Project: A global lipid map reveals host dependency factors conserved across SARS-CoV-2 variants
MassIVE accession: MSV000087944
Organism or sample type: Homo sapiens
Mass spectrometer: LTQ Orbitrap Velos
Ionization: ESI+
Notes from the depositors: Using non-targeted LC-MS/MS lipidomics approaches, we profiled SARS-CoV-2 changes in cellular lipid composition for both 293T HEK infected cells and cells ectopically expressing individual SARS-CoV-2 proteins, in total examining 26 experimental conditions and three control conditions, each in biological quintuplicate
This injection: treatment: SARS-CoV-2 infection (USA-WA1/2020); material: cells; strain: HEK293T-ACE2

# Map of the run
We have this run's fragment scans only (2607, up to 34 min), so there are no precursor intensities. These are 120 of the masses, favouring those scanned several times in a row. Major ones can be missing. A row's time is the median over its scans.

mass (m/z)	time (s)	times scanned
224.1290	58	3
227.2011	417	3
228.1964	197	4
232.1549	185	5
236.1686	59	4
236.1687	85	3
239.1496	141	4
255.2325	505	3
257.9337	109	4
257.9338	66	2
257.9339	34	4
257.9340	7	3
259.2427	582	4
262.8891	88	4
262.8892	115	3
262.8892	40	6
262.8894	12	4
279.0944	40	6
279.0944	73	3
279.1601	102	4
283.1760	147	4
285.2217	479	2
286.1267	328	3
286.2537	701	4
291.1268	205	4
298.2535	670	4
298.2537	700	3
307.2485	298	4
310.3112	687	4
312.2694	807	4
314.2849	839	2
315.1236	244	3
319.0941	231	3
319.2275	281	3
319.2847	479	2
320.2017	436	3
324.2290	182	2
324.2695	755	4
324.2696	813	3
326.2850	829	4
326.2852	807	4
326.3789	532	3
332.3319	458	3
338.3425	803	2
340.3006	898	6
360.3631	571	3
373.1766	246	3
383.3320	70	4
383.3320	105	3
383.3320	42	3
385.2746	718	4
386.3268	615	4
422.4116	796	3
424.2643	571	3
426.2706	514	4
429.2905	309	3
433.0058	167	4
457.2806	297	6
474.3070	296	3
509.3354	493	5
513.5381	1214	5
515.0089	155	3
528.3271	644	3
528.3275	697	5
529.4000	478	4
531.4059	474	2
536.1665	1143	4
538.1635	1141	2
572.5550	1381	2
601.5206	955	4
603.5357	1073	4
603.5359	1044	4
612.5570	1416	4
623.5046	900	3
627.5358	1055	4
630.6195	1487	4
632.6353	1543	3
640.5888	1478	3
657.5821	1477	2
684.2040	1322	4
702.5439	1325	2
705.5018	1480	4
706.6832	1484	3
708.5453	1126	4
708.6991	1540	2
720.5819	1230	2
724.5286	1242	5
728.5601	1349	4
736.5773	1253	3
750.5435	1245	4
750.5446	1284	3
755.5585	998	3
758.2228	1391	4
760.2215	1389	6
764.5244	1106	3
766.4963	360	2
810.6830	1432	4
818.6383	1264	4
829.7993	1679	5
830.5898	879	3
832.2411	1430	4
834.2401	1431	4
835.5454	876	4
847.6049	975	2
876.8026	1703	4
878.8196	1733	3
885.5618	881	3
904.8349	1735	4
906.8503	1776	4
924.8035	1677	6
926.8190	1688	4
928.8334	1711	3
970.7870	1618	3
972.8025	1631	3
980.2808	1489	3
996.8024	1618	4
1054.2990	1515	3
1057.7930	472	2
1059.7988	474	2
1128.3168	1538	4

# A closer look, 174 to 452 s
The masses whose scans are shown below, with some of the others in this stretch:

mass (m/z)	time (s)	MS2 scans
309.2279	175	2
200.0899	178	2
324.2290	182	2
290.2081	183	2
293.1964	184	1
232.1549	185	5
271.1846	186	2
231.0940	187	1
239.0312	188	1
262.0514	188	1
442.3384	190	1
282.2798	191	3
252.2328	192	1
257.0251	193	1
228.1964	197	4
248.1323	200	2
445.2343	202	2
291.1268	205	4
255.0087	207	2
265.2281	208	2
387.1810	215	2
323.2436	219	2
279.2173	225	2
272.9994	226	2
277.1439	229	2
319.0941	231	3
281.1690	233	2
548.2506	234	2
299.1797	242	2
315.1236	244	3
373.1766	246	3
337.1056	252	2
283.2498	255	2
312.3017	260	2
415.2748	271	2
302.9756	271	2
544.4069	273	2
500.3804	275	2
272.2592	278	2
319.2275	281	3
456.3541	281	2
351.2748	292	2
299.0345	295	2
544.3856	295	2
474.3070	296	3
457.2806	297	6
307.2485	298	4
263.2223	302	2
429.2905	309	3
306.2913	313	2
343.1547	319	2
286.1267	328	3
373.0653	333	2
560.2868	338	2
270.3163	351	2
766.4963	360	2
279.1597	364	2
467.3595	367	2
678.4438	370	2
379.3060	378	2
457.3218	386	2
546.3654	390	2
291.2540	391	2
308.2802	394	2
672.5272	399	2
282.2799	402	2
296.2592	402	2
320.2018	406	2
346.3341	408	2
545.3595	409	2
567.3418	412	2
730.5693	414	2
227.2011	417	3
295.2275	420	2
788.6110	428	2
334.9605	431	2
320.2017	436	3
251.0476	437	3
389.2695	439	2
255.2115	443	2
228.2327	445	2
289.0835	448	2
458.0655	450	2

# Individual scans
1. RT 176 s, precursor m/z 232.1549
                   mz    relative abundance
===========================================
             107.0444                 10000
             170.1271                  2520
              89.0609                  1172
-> Tentative composition C11H22NO4+. Some main peaks are unassigned, so the spectrum may be mixed.

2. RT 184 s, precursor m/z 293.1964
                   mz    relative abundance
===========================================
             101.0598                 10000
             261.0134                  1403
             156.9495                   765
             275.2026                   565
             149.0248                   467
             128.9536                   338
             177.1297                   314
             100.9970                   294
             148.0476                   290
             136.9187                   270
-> Tentative composition C14H29O6+. A better scan would help confirm this.
Peak formulas, by exact mass: 101.0598 C5H9O2+

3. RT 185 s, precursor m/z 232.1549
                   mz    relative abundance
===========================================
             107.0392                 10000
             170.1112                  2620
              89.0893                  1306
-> Tentative composition C11H22NO4+. Some main peaks are unassigned, so the spectrum may be mixed.

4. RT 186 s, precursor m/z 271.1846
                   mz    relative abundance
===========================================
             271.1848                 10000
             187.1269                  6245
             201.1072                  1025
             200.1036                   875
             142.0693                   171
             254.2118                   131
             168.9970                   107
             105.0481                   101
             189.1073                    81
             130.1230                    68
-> Candidate ion formulas, none certain: C14H27N2OS+ 0.57. Top candidate: [M+H]+ of C14H26N2OS.

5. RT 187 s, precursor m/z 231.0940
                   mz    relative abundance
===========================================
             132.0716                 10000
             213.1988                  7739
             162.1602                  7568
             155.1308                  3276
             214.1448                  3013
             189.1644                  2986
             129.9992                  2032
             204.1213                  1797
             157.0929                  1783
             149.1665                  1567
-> Losses from the precursor: C2H2O3 to 157.0929.

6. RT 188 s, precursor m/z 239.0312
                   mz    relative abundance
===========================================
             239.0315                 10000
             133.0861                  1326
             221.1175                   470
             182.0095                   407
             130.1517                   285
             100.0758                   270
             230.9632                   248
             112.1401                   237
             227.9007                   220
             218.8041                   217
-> Not annotated.

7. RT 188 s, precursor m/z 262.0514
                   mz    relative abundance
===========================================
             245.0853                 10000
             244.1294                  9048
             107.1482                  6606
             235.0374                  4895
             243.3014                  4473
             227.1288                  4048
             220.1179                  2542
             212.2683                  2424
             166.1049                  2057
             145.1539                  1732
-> Tentative composition C11H13NNaO3S+. This ion alone may not settle the call. Some main peaks are unassigned, so the spectrum may be mixed.

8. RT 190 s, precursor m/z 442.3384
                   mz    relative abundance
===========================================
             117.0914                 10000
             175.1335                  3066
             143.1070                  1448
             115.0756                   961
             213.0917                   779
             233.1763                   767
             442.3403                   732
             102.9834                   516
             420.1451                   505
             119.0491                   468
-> [M+NH4]+ of C21H44O8, probably PPG (7), CC(O)COC(C)COC(C)COC(C)COC(C)COC(C)COC(C)CO. Class: Organooxygen compounds.
Peak formulas, by exact mass: 442.3403 C21H48NO8+ (precursor) | 233.1763 C12H25O4+ | 175.1335 C9H19O3+ | 143.1070 C8H15O2+ | 119.0491 C8H7O+ | 117.0914 C6H13O2+ | 115.0756 C6H11O2+
Candidates for C21H44O8 [M+NH4]+, with the chance of each: 0.71 PPG (7), CC(O)COC(C)COC(C)COC(C)COC(C)COC(C)COC(C)CO | 0.04 CC(O)COCC(C)OCC(C)OCC(C)OCC(C)OCC(C)OCC(C)O | 0.25 none of these

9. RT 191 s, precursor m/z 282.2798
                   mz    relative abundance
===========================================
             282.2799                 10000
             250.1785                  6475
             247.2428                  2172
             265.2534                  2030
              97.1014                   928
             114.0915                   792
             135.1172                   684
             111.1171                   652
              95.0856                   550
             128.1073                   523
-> Composition C18H36NO+; not identified further. Class: Fatty Acyls.
Peak formulas, by exact mass: 282.2799 C18H36NO+ (precursor) | 265.2534 C18H33O+ | 247.2428 C18H31+ | 135.1172 C10H15+ | 128.1073 C7H14NO+ | 114.0915 C6H12NO+ | 111.1171 C8H15+ | 97.1014 C7H13+ | 95.0856 C7H11+

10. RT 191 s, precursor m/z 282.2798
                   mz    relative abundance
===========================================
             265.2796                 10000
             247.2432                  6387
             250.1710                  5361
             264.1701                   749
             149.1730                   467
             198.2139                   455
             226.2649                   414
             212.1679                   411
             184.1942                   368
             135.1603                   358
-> Tentative composition C18H36NO+. Some main peaks are unassigned, so the spectrum may be mixed.

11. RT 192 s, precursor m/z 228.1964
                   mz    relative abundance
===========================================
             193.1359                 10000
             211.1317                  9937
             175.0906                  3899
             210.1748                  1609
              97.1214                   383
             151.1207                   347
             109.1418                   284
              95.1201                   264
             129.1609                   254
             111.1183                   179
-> Composition C13H26NO2+; not identified further. A better scan would help confirm this. Some main peaks are unassigned, so the spectrum may be mixed.

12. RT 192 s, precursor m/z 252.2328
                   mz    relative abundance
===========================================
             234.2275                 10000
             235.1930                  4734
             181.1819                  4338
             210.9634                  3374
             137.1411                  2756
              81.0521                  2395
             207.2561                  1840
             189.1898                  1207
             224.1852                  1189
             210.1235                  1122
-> Tentative composition C16H30NO+. Some main peaks are unassigned, so the spectrum may be mixed.

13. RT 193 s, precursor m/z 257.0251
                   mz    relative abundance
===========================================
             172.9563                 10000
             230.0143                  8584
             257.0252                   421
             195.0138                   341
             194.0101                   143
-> Likely formula C11H10Cl2N2O ([M+H]+, ion C11H11Cl2N2O+). Class: Benzene and substituted derivatives.
Peak formulas, by exact mass: 257.0252 C11H11Cl2N2O+ (precursor) | 230.0143 C10H10Cl2NO+ | 172.9563 C7H3Cl2O+

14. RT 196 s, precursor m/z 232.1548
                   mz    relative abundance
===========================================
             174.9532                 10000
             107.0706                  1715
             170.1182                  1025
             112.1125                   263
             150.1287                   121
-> Composition C11H22NO4+; not identified further. A better scan would help confirm this. Some main peaks are unassigned, so the spectrum may be mixed.

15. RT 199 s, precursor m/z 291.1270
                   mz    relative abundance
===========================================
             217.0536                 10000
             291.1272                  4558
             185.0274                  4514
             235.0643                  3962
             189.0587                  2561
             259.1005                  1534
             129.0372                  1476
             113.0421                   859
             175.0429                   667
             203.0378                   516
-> Tentative composition C13H23O5S+.
Peak formulas, by exact mass: 291.1272 C13H23O5S+ (precursor) | 259.1005 C12H19O4S+ | 235.0643 C9H15O5S+ | 217.0536 C9H13O4S+ | 203.0378 C8H11O4S+ | 189.0587 C8H13O3S+ | 175.0429 C7H11O3S+ | 129.0372 C6H9OS+ | 113.0421 C6H9S+

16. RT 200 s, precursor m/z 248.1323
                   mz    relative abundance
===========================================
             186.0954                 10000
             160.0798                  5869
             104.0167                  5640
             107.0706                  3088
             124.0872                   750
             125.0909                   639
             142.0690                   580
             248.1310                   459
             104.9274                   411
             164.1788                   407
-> Likely formula C11H21NO3S ([M+H]+, ion C11H22NO3S+).
Peak formulas, by exact mass: 248.1310 C11H22NO3S+ (precursor) | 186.0954 C9H16NOS+ | 160.0798 C7H14NOS+ | 142.0690 C7H12NS+ | 107.0706 C4H11O3+ | 104.0167 C3H6NOS+
Candidates for C11H21NO3S [M+H]+, with the chance of each: 0.21 OCCOCCOC(=S)NC1CCCCC1 (in silico) | 0.79 none of these

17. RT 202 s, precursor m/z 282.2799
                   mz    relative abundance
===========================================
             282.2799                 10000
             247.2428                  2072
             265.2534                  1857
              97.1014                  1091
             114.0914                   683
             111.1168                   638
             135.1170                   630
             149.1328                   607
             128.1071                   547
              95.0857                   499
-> A weak lead: FA 18:1 amide, C18H35NO, [M+H]+.
Peak formulas, by exact mass: 282.2799 C18H36NO+ (precursor) | 265.2534 C18H33O+ | 247.2428 C18H31+ | 149.1328 C11H17+ | 135.1170 C10H15+ | 128.1071 C7H14NO+ | 114.0914 C6H12NO+ | 111.1168 C8H15+ | 97.1014 C7H13+ | 95.0857 C7H11+

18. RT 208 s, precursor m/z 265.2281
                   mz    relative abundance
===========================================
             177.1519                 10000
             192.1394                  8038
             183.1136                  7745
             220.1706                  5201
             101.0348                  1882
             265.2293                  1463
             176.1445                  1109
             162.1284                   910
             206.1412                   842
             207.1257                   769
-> Losses from the precursor: C2H7N to 220.1706. By mass alone: 162.1284 C11H16N+.

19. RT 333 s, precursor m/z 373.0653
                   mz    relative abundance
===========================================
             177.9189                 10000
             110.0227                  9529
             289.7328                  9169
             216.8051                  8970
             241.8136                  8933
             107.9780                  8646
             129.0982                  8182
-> Reads as inorganic or metal-containing ion.

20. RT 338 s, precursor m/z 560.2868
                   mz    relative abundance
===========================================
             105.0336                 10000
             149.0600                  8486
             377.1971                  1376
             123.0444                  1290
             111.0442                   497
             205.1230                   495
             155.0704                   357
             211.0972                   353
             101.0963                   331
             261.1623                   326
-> Likely formula C30H38O9 ([M+NH4]+, ion C30H42NO9+).
Peak formulas, by exact mass: 377.1971 C21H29O6+ | 205.1230 C13H17O2+ | 149.0600 C9H9O2+ | 123.0444 C7H7O2+ | 111.0442 C6H7O2+ | 105.0336 C7H5O+

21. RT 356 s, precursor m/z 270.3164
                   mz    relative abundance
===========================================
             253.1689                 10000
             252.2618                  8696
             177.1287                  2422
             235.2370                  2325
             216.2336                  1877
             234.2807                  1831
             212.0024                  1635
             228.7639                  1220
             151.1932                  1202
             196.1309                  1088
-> Tentative composition C18H40N+. Some main peaks are unassigned, so the spectrum may be mixed.

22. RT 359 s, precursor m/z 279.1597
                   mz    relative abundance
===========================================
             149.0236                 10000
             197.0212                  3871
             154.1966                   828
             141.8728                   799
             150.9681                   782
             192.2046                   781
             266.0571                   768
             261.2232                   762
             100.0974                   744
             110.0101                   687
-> Likely formula C16H22O4 ([M+H]+, ion C16H23O4+). Class: Benzene and substituted derivatives.
Peak formulas, by exact mass: 149.0236 C8H5O3+
Candidates for C16H22O4 [M+H]+, with the chance of each: 0.17 Octyl hydrogen phthalate, CCCCCCCCOC(=O)c1ccccc1C(=O)O | 0.06 Dibutyl phthalate, CCCCOC(=O)c1ccccc1C(=O)OCCCC | 0.05 Diisobutyl phthalate, CC(C)COC(=O)c1ccccc1C(=O)OCC(C)C | 0.72 none of these

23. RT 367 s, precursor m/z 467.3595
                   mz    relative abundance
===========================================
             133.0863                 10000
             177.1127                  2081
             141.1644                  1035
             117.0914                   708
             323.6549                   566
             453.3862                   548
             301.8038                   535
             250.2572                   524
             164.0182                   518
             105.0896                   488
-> Likely formula C24H50O8 ([M+H]+, ion C24H51O8+).
Peak formulas, by exact mass: 177.1127 C8H17O4+ | 141.1644 C10H21+ | 133.0863 C6H13O3+ | 117.0914 C6H13O2+
Candidates for C24H50O8 [M+H]+, with the chance of each: 0.38 CCCCCCCCCCOCCOCCOCCOCCOCCOCCOCCO | 0.62 none of these

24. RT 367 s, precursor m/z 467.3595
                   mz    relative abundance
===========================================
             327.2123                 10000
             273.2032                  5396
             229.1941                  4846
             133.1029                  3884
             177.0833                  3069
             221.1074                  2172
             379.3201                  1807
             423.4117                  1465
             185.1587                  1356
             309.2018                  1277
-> Tentative composition C24H51O8+. A better scan would help confirm this. Some main peaks are unassigned, so the spectrum may be mixed.

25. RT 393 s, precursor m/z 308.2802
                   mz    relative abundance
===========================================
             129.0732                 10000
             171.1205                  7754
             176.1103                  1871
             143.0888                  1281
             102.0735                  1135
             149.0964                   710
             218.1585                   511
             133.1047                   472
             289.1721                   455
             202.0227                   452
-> Composition C16H38NO4+; not identified further. This ion alone may not settle the call. Some main peaks are unassigned, so the spectrum may be mixed.

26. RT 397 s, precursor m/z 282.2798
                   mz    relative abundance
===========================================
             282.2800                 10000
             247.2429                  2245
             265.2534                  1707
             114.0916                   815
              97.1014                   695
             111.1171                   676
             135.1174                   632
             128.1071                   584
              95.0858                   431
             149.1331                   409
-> A weak lead: FA 18:1 amide, C18H35NO, [M+H]+.
Peak formulas, by exact mass: 282.2800 C18H36NO+ (precursor) | 265.2534 C18H33O+ | 247.2429 C18H31+ | 149.1331 C11H17+ | 135.1174 C10H15+ | 128.1071 C7H14NO+ | 114.0916 C6H12NO+ | 111.1171 C8H15+ | 97.1014 C7H13+ | 95.0858 C7H11+

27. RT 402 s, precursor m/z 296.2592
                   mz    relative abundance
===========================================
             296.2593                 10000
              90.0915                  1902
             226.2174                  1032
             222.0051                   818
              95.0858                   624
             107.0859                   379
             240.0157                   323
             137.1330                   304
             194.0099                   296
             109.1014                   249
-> Tentative composition C18H34NO2+.
Peak formulas, by exact mass: 296.2593 C18H34NO2+ (precursor) | 226.2174 C14H28NO+ | 137.1330 C10H17+ | 109.1014 C8H13+ | 107.0859 C8H11+ | 95.0858 C7H11+ | 90.0915 C4H12NO+

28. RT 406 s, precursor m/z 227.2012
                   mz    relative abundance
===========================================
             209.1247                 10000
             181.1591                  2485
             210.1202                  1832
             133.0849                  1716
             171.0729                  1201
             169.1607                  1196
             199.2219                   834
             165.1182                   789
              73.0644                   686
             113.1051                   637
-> Tentative composition C14H27O2+. A better scan would help confirm this. Some main peaks are unassigned, so the spectrum may be mixed.

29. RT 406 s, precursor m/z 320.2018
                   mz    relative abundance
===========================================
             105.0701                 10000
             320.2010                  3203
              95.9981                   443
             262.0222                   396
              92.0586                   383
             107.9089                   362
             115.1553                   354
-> Tentative composition C22H26NO+.
Peak formulas, by exact mass: 320.2010 C22H26NO+ (precursor) | 105.0701 C8H9+

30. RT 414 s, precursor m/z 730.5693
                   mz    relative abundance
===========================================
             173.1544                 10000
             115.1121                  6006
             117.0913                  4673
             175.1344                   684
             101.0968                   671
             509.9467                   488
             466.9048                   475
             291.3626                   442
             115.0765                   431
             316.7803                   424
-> Likely formula C37H76O12 ([M+NH4]+, ion C37H80NO12+). Class: Organooxygen compounds.
Peak formulas, by exact mass: 175.1344 C9H19O3+ | 173.1544 C10H21O2+ | 117.0913 C6H13O2+ | 115.1121 C7H15O+ | 115.0765 C6H11O2+ | 101.0968 C6H13O+
Candidates for C37H76O12 [M+NH4]+, with the chance of each: 0.38 CCCCOCC(C)OCC(C)OCC(C)OCC(C)OCC(C)OCC(C)OCC(C)OCC(C)OCC(C)OCC(C)OCC(C)O | 0.13 CCCCOC(C)COC(C)COC(C)COC(C)COC(C)COC(C)COC(C)COC(C)COC(C)COC(C)COC(C)CO | 0.03 CCCCOCCCOCCCOCCCOCCCOCCCOCCCOCCCOCCCOCCCOCCCOCCCO | 0.46 none of these

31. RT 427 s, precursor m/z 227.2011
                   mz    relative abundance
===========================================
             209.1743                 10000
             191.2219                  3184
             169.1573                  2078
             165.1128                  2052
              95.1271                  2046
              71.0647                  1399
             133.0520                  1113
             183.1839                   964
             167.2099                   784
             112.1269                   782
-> Composition C14H27O2+; not identified further. A better scan would help confirm this. Some main peaks are unassigned, so the spectrum may be mixed.

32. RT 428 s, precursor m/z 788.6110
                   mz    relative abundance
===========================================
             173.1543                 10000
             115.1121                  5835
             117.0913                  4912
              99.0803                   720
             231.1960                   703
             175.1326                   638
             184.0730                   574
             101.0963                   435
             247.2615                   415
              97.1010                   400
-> Likely formula C40H82O13 ([M+NH4]+, ion C40H86NO13+). Class: Organooxygen compounds.
Peak formulas, by exact mass: 231.1960 C13H27O3+ | 175.1326 C9H19O3+ | 173.1543 C10H21O2+ | 117.0913 C6H13O2+ | 115.1121 C7H15O+ | 101.0963 C6H13O+ | 99.0803 C6H11O+
Candidates for C40H82O13 [M+NH4]+, with the chance of each: 0.49 CCCCOCC(C)OCC(C)OCC(C)OCC(C)OCC(C)OCC(C)OCC(C)OCC(C)OCC(C)OCC(C)OCC(C)OCC(C)O | 0.15 CCCCOC(C)COC(C)COC(C)COC(C)COC(C)COC(C)COC(C)COC(C)COC(C)COC(C)COC(C)COC(C)CO | 0.36 none of these

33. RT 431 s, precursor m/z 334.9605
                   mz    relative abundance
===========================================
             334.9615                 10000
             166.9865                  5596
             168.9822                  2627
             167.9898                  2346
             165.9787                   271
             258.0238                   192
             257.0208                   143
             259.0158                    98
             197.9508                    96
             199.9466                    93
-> Reads as inorganic or metal-containing ion.

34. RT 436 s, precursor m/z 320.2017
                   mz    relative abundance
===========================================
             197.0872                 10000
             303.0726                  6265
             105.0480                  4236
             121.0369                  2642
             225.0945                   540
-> Tentative composition C22H26NO+. A better scan would help confirm this. Some main peaks are unassigned, so the spectrum may be mixed.

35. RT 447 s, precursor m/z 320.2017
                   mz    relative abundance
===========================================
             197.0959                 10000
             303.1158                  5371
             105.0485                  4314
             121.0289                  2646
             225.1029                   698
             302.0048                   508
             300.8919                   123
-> Tentative composition C22H26NO+. A better scan would help confirm this. Some main peaks are unassigned, so the spectrum may be mixed.

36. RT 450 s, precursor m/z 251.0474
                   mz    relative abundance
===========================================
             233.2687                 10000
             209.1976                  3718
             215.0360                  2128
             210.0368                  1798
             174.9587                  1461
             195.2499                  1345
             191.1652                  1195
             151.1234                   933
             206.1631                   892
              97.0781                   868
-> Unassigned.

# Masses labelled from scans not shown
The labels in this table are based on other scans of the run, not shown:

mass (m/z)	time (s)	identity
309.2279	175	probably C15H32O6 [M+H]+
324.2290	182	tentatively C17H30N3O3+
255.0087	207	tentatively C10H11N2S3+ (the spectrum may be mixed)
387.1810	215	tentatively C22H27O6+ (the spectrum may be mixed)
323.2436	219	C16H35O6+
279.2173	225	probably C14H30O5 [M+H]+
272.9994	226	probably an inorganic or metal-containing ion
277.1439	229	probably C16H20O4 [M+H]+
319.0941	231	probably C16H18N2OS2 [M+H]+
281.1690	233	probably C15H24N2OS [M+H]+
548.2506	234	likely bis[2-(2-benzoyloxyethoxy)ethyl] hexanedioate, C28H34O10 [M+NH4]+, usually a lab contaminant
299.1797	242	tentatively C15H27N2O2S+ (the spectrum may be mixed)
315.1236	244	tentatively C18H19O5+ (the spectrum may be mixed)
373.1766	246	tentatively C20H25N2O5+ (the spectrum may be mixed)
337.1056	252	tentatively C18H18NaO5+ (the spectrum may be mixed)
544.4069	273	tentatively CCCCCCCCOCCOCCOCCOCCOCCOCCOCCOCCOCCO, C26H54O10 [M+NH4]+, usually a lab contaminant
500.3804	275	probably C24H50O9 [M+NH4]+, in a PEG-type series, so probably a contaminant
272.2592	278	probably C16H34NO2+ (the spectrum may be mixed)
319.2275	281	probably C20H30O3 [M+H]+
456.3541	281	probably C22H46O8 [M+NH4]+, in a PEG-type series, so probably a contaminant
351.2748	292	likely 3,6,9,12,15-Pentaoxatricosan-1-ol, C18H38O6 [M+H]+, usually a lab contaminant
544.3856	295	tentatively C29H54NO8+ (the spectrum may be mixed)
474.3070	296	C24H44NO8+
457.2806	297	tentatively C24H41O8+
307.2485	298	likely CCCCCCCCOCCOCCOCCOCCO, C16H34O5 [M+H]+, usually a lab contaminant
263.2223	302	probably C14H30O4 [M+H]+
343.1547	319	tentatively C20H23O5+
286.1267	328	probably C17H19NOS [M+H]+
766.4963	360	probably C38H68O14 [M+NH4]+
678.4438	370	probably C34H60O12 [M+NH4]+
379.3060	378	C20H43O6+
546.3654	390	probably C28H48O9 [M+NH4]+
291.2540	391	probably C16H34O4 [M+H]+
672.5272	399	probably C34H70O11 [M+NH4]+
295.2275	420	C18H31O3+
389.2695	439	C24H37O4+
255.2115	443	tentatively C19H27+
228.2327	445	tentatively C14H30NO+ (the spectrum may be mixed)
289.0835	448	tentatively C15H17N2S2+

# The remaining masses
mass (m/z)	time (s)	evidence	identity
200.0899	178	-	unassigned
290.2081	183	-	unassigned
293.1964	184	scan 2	tentatively C14H29O6+
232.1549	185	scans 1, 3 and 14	tentatively C11H22NO4+ (the spectrum may be mixed)
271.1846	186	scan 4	unassigned
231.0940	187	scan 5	unassigned
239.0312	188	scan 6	unassigned
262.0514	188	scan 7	tentatively C11H13NNaO3S+ (the spectrum may be mixed)
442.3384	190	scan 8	likely PPG (7), C21H44O8 [M+NH4]+, usually a lab contaminant
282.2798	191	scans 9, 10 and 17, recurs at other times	tentatively FA 18:1 amide, C18H35NO [M+H]+, usually a lab contaminant (perhaps background, or a peak's tail)
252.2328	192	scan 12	tentatively C16H30NO+ (the spectrum may be mixed)
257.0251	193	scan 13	probably C11H10Cl2N2O [M+H]+
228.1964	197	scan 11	probably C13H26NO2+ (the spectrum may be mixed)
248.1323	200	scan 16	probably C11H21NO3S [M+H]+
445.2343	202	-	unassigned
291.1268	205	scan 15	tentatively C13H23O5S+
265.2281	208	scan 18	unassigned
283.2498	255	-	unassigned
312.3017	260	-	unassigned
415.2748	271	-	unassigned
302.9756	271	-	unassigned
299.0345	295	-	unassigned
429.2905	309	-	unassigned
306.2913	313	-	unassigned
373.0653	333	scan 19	probably an inorganic or metal-containing ion
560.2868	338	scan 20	probably C30H38O9 [M+NH4]+
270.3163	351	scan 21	tentatively C18H40N+ (the spectrum may be mixed)
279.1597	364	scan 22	probably C16H22O4 [M+H]+
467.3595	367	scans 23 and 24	probably C24H50O8 [M+H]+
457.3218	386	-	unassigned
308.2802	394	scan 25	probably C16H38NO4+ (the spectrum may be mixed)
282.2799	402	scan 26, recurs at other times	tentatively FA 18:1 amide, C18H35NO [M+H]+, usually a lab contaminant (perhaps background, or a peak's tail)
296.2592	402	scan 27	tentatively C18H34NO2+
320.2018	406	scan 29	tentatively C22H26NO+
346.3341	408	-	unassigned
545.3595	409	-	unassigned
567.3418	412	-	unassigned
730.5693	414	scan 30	probably C37H76O12 [M+NH4]+
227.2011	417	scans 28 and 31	tentatively C14H27O2+ (the spectrum may be mixed)
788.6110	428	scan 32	probably C40H82O13 [M+NH4]+
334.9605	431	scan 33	probably an inorganic or metal-containing ion
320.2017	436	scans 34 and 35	tentatively C22H26NO+ (the spectrum may be mixed)
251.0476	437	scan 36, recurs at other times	unassigned (perhaps background, or a peak's tail)
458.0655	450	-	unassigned